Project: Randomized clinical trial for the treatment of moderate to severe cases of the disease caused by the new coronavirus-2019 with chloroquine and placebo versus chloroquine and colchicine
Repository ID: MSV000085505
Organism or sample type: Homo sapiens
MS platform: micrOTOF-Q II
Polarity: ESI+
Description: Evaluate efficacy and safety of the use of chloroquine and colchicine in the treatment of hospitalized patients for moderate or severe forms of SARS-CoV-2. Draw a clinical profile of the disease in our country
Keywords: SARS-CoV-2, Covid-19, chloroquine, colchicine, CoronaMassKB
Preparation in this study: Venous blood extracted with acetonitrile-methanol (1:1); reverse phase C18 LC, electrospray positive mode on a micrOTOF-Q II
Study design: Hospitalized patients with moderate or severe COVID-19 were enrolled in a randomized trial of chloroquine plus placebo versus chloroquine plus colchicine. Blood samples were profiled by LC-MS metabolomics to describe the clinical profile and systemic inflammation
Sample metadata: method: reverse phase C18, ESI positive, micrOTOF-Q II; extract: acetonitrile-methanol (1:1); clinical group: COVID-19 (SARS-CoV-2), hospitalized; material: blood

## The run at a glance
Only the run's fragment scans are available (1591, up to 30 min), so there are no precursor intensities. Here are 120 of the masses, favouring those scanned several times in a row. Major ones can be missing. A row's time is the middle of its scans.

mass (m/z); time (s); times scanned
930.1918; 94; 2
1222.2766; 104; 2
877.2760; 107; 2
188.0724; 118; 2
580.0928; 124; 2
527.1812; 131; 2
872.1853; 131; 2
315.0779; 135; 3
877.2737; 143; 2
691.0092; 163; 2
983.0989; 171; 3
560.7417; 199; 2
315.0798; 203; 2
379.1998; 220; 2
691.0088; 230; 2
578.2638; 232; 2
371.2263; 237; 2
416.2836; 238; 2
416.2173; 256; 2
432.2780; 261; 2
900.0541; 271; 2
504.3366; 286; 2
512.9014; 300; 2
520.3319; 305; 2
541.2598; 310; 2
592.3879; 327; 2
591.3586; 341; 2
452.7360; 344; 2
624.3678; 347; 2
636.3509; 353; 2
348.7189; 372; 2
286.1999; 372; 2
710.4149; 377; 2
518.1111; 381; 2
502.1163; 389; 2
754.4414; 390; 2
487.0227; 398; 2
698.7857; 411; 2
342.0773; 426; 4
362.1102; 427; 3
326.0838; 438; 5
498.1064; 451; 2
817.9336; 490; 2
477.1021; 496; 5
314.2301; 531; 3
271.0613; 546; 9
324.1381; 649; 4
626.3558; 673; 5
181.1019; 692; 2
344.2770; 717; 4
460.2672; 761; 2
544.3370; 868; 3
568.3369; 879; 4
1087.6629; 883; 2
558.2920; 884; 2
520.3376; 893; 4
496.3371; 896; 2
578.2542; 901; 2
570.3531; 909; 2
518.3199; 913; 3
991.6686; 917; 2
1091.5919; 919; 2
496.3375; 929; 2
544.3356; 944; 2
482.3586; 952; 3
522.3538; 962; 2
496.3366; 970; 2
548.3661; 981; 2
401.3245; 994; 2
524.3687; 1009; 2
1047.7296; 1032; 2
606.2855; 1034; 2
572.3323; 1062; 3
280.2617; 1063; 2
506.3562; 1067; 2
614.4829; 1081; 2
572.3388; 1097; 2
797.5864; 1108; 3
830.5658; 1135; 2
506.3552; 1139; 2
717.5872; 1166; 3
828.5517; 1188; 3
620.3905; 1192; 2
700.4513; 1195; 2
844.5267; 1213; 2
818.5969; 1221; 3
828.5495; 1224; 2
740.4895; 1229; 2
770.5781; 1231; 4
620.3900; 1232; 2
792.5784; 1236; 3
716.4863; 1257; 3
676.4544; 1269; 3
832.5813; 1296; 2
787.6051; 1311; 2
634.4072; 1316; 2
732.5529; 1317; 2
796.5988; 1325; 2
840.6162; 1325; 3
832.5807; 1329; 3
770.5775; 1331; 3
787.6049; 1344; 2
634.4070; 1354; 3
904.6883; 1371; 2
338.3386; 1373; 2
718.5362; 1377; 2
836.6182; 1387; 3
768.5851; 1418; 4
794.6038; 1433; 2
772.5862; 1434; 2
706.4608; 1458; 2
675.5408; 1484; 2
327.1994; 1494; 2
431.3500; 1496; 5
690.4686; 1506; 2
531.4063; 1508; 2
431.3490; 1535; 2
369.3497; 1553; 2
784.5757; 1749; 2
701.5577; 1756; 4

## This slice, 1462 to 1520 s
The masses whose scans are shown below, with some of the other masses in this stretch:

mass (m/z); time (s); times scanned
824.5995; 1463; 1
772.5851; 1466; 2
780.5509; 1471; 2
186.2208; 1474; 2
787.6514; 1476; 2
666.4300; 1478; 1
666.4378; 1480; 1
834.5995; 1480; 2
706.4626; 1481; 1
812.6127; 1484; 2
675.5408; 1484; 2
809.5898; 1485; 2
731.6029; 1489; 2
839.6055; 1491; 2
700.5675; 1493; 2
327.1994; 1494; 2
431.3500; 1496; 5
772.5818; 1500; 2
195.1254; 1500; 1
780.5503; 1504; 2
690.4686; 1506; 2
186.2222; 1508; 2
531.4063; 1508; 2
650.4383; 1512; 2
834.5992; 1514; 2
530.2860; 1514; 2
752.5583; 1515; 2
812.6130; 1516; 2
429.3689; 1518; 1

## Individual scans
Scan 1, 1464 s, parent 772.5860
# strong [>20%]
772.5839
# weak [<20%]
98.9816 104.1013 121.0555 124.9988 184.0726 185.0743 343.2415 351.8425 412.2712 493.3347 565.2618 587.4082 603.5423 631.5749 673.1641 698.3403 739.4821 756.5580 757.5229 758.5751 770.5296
Tentative composition C43H83NO8P+.
Assigned peaks: 772.5839 C43H83NO8P+ (precursor) | 756.5580 C42H79NO8P+ (loss of CH4) | 631.5749 C38H80O4P+ | 603.5423 C36H76O4P+ | 587.4082 C32H60O7P+ | 184.0726 C5H15NO4P+ | 124.9988 C2H6O4P+

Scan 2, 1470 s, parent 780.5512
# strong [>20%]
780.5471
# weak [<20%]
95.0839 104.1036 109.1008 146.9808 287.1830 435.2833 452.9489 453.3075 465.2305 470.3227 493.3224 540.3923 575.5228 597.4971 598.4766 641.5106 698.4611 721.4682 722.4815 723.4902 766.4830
Probably PC 34:2, C42H80NO8P, as [M+Na]+. This scan alone may not settle the call.
Assigned peaks: 780.5471 C42H80NNaO8P+ (precursor) | 723.4902 C39H73NaO8P+ (loss of C3H7N) | 721.4682 C39H71NaO8P+ (loss of C3H9N) | 146.9808 C2H5NaO4P+ | 109.1008 C8H13+

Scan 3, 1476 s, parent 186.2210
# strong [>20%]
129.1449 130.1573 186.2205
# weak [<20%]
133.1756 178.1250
The ion is C12H28N+. Class: Organonitrogen compounds.
Assigned peaks: 186.2205 C12H28N+ (precursor) | 130.1573 C8H20N+ (loss of C4H8)

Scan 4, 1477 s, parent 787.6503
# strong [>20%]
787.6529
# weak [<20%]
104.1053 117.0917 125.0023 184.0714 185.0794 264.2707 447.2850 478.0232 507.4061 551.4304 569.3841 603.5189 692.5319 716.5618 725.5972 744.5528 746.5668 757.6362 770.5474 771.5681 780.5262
Mass differences fit CH2O to 757.6362. By mass alone: 104.1053 C5H14NO+. No formula scored well. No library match.

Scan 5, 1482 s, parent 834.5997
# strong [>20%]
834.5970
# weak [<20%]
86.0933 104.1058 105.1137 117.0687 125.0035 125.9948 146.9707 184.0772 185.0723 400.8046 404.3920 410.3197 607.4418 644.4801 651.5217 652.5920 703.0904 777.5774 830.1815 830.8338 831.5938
Probably PC 38:3, C46H86NO8P, as [M+Na]+. This ion alone may not settle the call.
Assigned peaks: 834.5970 C46H86NNaO8P+ (precursor) | 104.1058 C5H14NO+

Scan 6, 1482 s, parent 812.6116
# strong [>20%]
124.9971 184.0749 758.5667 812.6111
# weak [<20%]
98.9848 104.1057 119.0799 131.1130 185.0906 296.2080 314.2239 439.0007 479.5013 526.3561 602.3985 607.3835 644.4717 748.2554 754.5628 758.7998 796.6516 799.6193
[M+H]+ of PC 38:3, C46H86NO8P (rule-based lipid annotation). Sum composition; the individual chains are not resolved.
Assigned peaks: 812.6111 C46H87NO8P+ (precursor) | 758.5667 C42H81NO8P+ (loss of C4H6) | 184.0749 C12H10NO+ | 104.1057 C5H14NO+ | 98.9848 H4O4P+

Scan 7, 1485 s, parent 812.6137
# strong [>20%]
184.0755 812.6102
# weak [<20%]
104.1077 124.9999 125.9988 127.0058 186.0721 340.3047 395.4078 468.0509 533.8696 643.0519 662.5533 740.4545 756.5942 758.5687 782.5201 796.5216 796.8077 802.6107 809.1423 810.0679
Probably PC 38:3, C46H86NO8P, as [M+H]+.
Assigned peaks: 812.6102 C46H87NO8P+ (precursor) | 758.5687 C42H81NO8P+ (loss of C4H6) | 756.5942 C43H83NO7P+ (loss of C3H4O) | 184.0755 C12H10NO+ | 124.9999 C2H6O4P+ | 104.1077 C5H14NO+

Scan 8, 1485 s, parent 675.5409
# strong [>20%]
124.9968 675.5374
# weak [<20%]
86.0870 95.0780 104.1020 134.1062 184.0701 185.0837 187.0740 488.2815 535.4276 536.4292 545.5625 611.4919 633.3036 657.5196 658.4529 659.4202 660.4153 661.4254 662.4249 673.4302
Ion C37H76N2O6P+, likely [M+H]+ of C37H75N2O6P; structure open.

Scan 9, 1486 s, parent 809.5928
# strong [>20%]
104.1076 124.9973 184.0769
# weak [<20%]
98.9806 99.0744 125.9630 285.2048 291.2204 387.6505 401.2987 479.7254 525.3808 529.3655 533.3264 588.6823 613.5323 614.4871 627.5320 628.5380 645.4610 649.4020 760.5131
By mass alone: 104.1076 C5H14NO+. No formula scored well. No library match.

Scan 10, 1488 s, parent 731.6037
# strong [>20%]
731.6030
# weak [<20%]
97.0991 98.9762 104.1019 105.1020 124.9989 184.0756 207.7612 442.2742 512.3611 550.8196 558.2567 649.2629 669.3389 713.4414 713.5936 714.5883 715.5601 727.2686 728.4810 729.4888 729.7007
Tentative composition C41H84N2O6P+. Class: Sphingolipids.
Assigned peaks: 731.6030 C41H84N2O6P+ (precursor) | 713.5936 C41H82N2O5P+ (loss of H2O) | 184.0756 C12H10NO+ | 105.1020 C4H13N2O+

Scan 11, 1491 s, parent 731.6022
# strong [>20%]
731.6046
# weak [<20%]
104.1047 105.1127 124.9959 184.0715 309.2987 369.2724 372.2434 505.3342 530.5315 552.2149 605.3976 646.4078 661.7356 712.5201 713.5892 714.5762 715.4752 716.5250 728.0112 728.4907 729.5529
[M+H]+ of SM 36:1;O2, C41H83N2O6P (rule-based lipid annotation).
Assigned peaks: 731.6046 C41H84N2O6P+ (precursor) | 714.5762 C41H81NO6P+ (loss of NH3) | 713.5892 C41H82N2O5P+ (loss of H2O) | 530.5315 C36H68NO+ | 505.3342 C25H50N2O6P+ | 184.0715 C5H15NO4P+

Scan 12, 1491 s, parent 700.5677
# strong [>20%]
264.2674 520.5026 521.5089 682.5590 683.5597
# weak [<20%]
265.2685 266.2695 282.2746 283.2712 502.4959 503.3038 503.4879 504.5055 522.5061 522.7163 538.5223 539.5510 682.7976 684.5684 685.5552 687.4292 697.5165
hexosylceramide; HexCer 18:1;O2/16:0; C40H77NO8; [M+H]+.
Assigned peaks: 682.5590 C40H76NO7+ (loss of H2O) | 538.5223 C34H68NO3+ | 522.5061 C37H64N+ | 520.5026 C34H66NO2+ | 502.4959 C34H64NO+ | 264.2674 C18H34N+

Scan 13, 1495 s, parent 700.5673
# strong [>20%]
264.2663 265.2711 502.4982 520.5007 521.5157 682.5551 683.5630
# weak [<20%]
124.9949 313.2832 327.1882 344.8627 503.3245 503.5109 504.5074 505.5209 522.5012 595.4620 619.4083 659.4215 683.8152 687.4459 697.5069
Lipid: HexCer 18:1;O2/16:0 (C40H77NO8, [M+H]+). Double-bond positions are not determined.
Assigned peaks: 682.5551 C40H76NO7+ (loss of H2O) | 522.5012 C37H64N+ | 504.5074 C34H66NO+ | 502.4982 C34H64NO+ | 264.2663 C18H34N+

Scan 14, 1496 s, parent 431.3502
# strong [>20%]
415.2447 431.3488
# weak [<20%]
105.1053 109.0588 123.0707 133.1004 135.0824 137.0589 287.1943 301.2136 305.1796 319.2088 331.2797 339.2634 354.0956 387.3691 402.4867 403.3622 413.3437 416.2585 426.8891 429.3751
Tentative composition C28H47O3+.

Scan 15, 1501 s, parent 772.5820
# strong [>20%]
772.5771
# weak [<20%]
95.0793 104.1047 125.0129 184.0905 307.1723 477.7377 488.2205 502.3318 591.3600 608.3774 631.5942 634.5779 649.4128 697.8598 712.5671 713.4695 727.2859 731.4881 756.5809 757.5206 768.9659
Tentative composition C43H83NO8P+.

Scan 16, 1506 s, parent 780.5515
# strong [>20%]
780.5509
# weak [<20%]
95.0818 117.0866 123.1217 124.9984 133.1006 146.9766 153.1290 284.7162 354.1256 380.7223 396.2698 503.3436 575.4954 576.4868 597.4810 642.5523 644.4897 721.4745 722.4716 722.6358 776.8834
Ion C42H80NNaO8P+, likely [M+Na]+ of C42H80NO8P; structure open. Class: Glycerophospholipids.
Assigned peaks: 780.5509 C42H80NNaO8P+ (precursor) | 722.4716 C38H70NNaO8P+ (loss of C4H10) | 721.4745 C39H71NaO8P+ (loss of C3H9N) | 133.1006 C10H13+

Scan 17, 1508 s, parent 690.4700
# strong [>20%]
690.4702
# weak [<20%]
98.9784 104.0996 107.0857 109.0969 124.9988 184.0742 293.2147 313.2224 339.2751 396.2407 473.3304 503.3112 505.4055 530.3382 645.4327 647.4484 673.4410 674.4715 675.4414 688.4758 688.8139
Mass differences fit NH3 to 673.4410. By mass alone: 107.0857 C8H11+. No formula scored well. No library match.

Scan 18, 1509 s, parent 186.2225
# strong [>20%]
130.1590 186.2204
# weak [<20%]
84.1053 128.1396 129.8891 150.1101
Tentative composition C12H28N+. Class: Organonitrogen compounds.
Assigned peaks: 186.2204 C12H28N+ (precursor) | 130.1590 C8H20N+ (loss of C4H8)

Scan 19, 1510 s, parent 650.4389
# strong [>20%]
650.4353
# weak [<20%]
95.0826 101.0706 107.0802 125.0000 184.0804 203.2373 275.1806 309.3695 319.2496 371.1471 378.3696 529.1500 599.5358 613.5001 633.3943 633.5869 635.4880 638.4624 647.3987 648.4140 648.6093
By mass alone: 107.0802 C3H11N2O2+, 101.0706 C4H9N2O+. No formula scored well. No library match.

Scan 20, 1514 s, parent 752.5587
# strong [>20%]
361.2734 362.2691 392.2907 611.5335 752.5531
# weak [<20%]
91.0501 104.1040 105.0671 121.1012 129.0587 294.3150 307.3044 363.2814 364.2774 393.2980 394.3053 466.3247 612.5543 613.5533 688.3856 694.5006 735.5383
Tentatively the lipid PE O-38:5 (C43H78NO7P, [M+H]+).
Assigned peaks: 752.5531 C43H79NO7P+ (precursor) | 613.5533 C41H73O3+ | 466.3247 C23H49NO6P+ | 393.2980 C24H41O4+ | 362.2691 C22H36NO3+ | 361.2734 C23H37O3+ | 294.3150 C20H40N+ | 121.1012 C9H13+

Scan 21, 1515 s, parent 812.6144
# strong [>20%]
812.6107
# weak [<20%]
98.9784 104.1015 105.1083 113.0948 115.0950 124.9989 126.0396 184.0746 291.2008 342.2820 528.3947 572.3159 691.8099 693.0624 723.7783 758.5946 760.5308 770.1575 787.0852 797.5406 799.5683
PC 38:3, C46H86NO8P, [M+H]+; phosphatidylcholine by its class-specific fragments. Only the total of carbons and double bonds is known.
Assigned peaks: 812.6107 C46H87NO8P+ (precursor) | 126.0396 C2H8NO5+ | 124.9989 C2H6O4P+ | 113.0948 C7H13O+

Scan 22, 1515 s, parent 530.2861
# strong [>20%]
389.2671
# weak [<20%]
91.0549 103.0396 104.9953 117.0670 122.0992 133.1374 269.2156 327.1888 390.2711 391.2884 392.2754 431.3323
Tentative composition C26H45NO8P+. Class: Glycerophospholipids.
Assigned peaks: 389.2671 C24H37O4+ | 103.0396 C4H7O3+ | 91.0549 C7H7+

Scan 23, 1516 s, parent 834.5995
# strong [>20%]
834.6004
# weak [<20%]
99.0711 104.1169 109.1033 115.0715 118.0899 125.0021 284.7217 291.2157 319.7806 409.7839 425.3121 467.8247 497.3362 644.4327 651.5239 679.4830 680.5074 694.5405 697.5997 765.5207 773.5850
Tentative composition C46H86NNaO8P+. This ion alone may not settle the call.

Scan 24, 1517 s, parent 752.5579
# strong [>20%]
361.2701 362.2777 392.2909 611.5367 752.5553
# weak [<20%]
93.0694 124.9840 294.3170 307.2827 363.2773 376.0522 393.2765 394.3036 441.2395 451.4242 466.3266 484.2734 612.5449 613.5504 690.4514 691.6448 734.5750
[M+H]+ of PE O-38:5, C43H78NO7P.
Assigned peaks: 752.5553 C43H79NO7P+ (precursor) | 612.5449 C37H75NO3P+ | 611.5367 C41H71O3+ | 466.3266 C23H49NO6P+ | 362.2777 C19H41NO3P+ | 361.2701 C23H37O3+ | 294.3170 C20H40N+ | 93.0694 C7H9+

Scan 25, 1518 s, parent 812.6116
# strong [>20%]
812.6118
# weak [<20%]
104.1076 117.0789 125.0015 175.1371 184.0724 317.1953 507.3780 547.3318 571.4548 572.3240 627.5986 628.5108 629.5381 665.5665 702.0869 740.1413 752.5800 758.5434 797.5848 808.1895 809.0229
Fragments are those of a phosphatidylcholine. Mass fits PC 38:3, C46H86NO8P, as [M+H]+.
Assigned peaks: 812.6118 C46H87NO8P+ (precursor) | 507.3780 C27H56O6P+ | 184.0724 C5H15NO4P+ | 104.1076 C5H14NO+

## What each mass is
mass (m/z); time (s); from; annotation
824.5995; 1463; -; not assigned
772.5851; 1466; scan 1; tentatively C43H83NO8P+
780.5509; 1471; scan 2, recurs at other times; likely PC 34:2, C42H80NO8P [M+Na]+ (perhaps background, or a peak's tail)
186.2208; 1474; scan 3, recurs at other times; C12H28N+ (perhaps background, or a peak's tail)
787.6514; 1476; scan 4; not assigned
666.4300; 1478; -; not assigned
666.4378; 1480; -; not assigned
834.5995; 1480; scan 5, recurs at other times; likely PC 38:3, C46H86NO8P [M+Na]+ (perhaps background, or a peak's tail)
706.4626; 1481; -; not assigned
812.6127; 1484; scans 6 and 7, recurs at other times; PC 38:3, C46H86NO8P [M+H]+ (perhaps background, or a peak's tail)
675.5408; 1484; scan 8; probably C37H75N2O6P [M+H]+
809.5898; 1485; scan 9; not assigned
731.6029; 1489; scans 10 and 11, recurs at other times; SM 36:1;O2, C41H83N2O6P [M+H]+ (perhaps background, or a peak's tail)
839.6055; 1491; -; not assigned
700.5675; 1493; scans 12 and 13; HexCer 18:1;O2/16:0, C40H77NO8 [M+H]+
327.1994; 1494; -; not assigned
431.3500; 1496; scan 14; tentatively C28H47O3+
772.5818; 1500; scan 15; tentatively C43H83NO8P+
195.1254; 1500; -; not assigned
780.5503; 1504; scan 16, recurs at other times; probably C42H80NO8P [M+Na]+ (perhaps background, or a peak's tail)
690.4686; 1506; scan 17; not assigned
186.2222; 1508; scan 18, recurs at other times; tentatively C12H28N+ (perhaps background, or a peak's tail)
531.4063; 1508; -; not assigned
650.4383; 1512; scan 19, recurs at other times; not assigned (perhaps background, or a peak's tail)
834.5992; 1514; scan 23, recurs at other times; tentatively C46H86NNaO8P+ (perhaps background, or a peak's tail)
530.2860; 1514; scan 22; tentatively C26H45NO8P+
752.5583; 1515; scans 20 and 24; PE O-38:5, C43H78NO7P [M+H]+
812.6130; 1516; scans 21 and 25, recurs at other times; PC 38:3, C46H86NO8P [M+H]+ (perhaps background, or a peak's tail)
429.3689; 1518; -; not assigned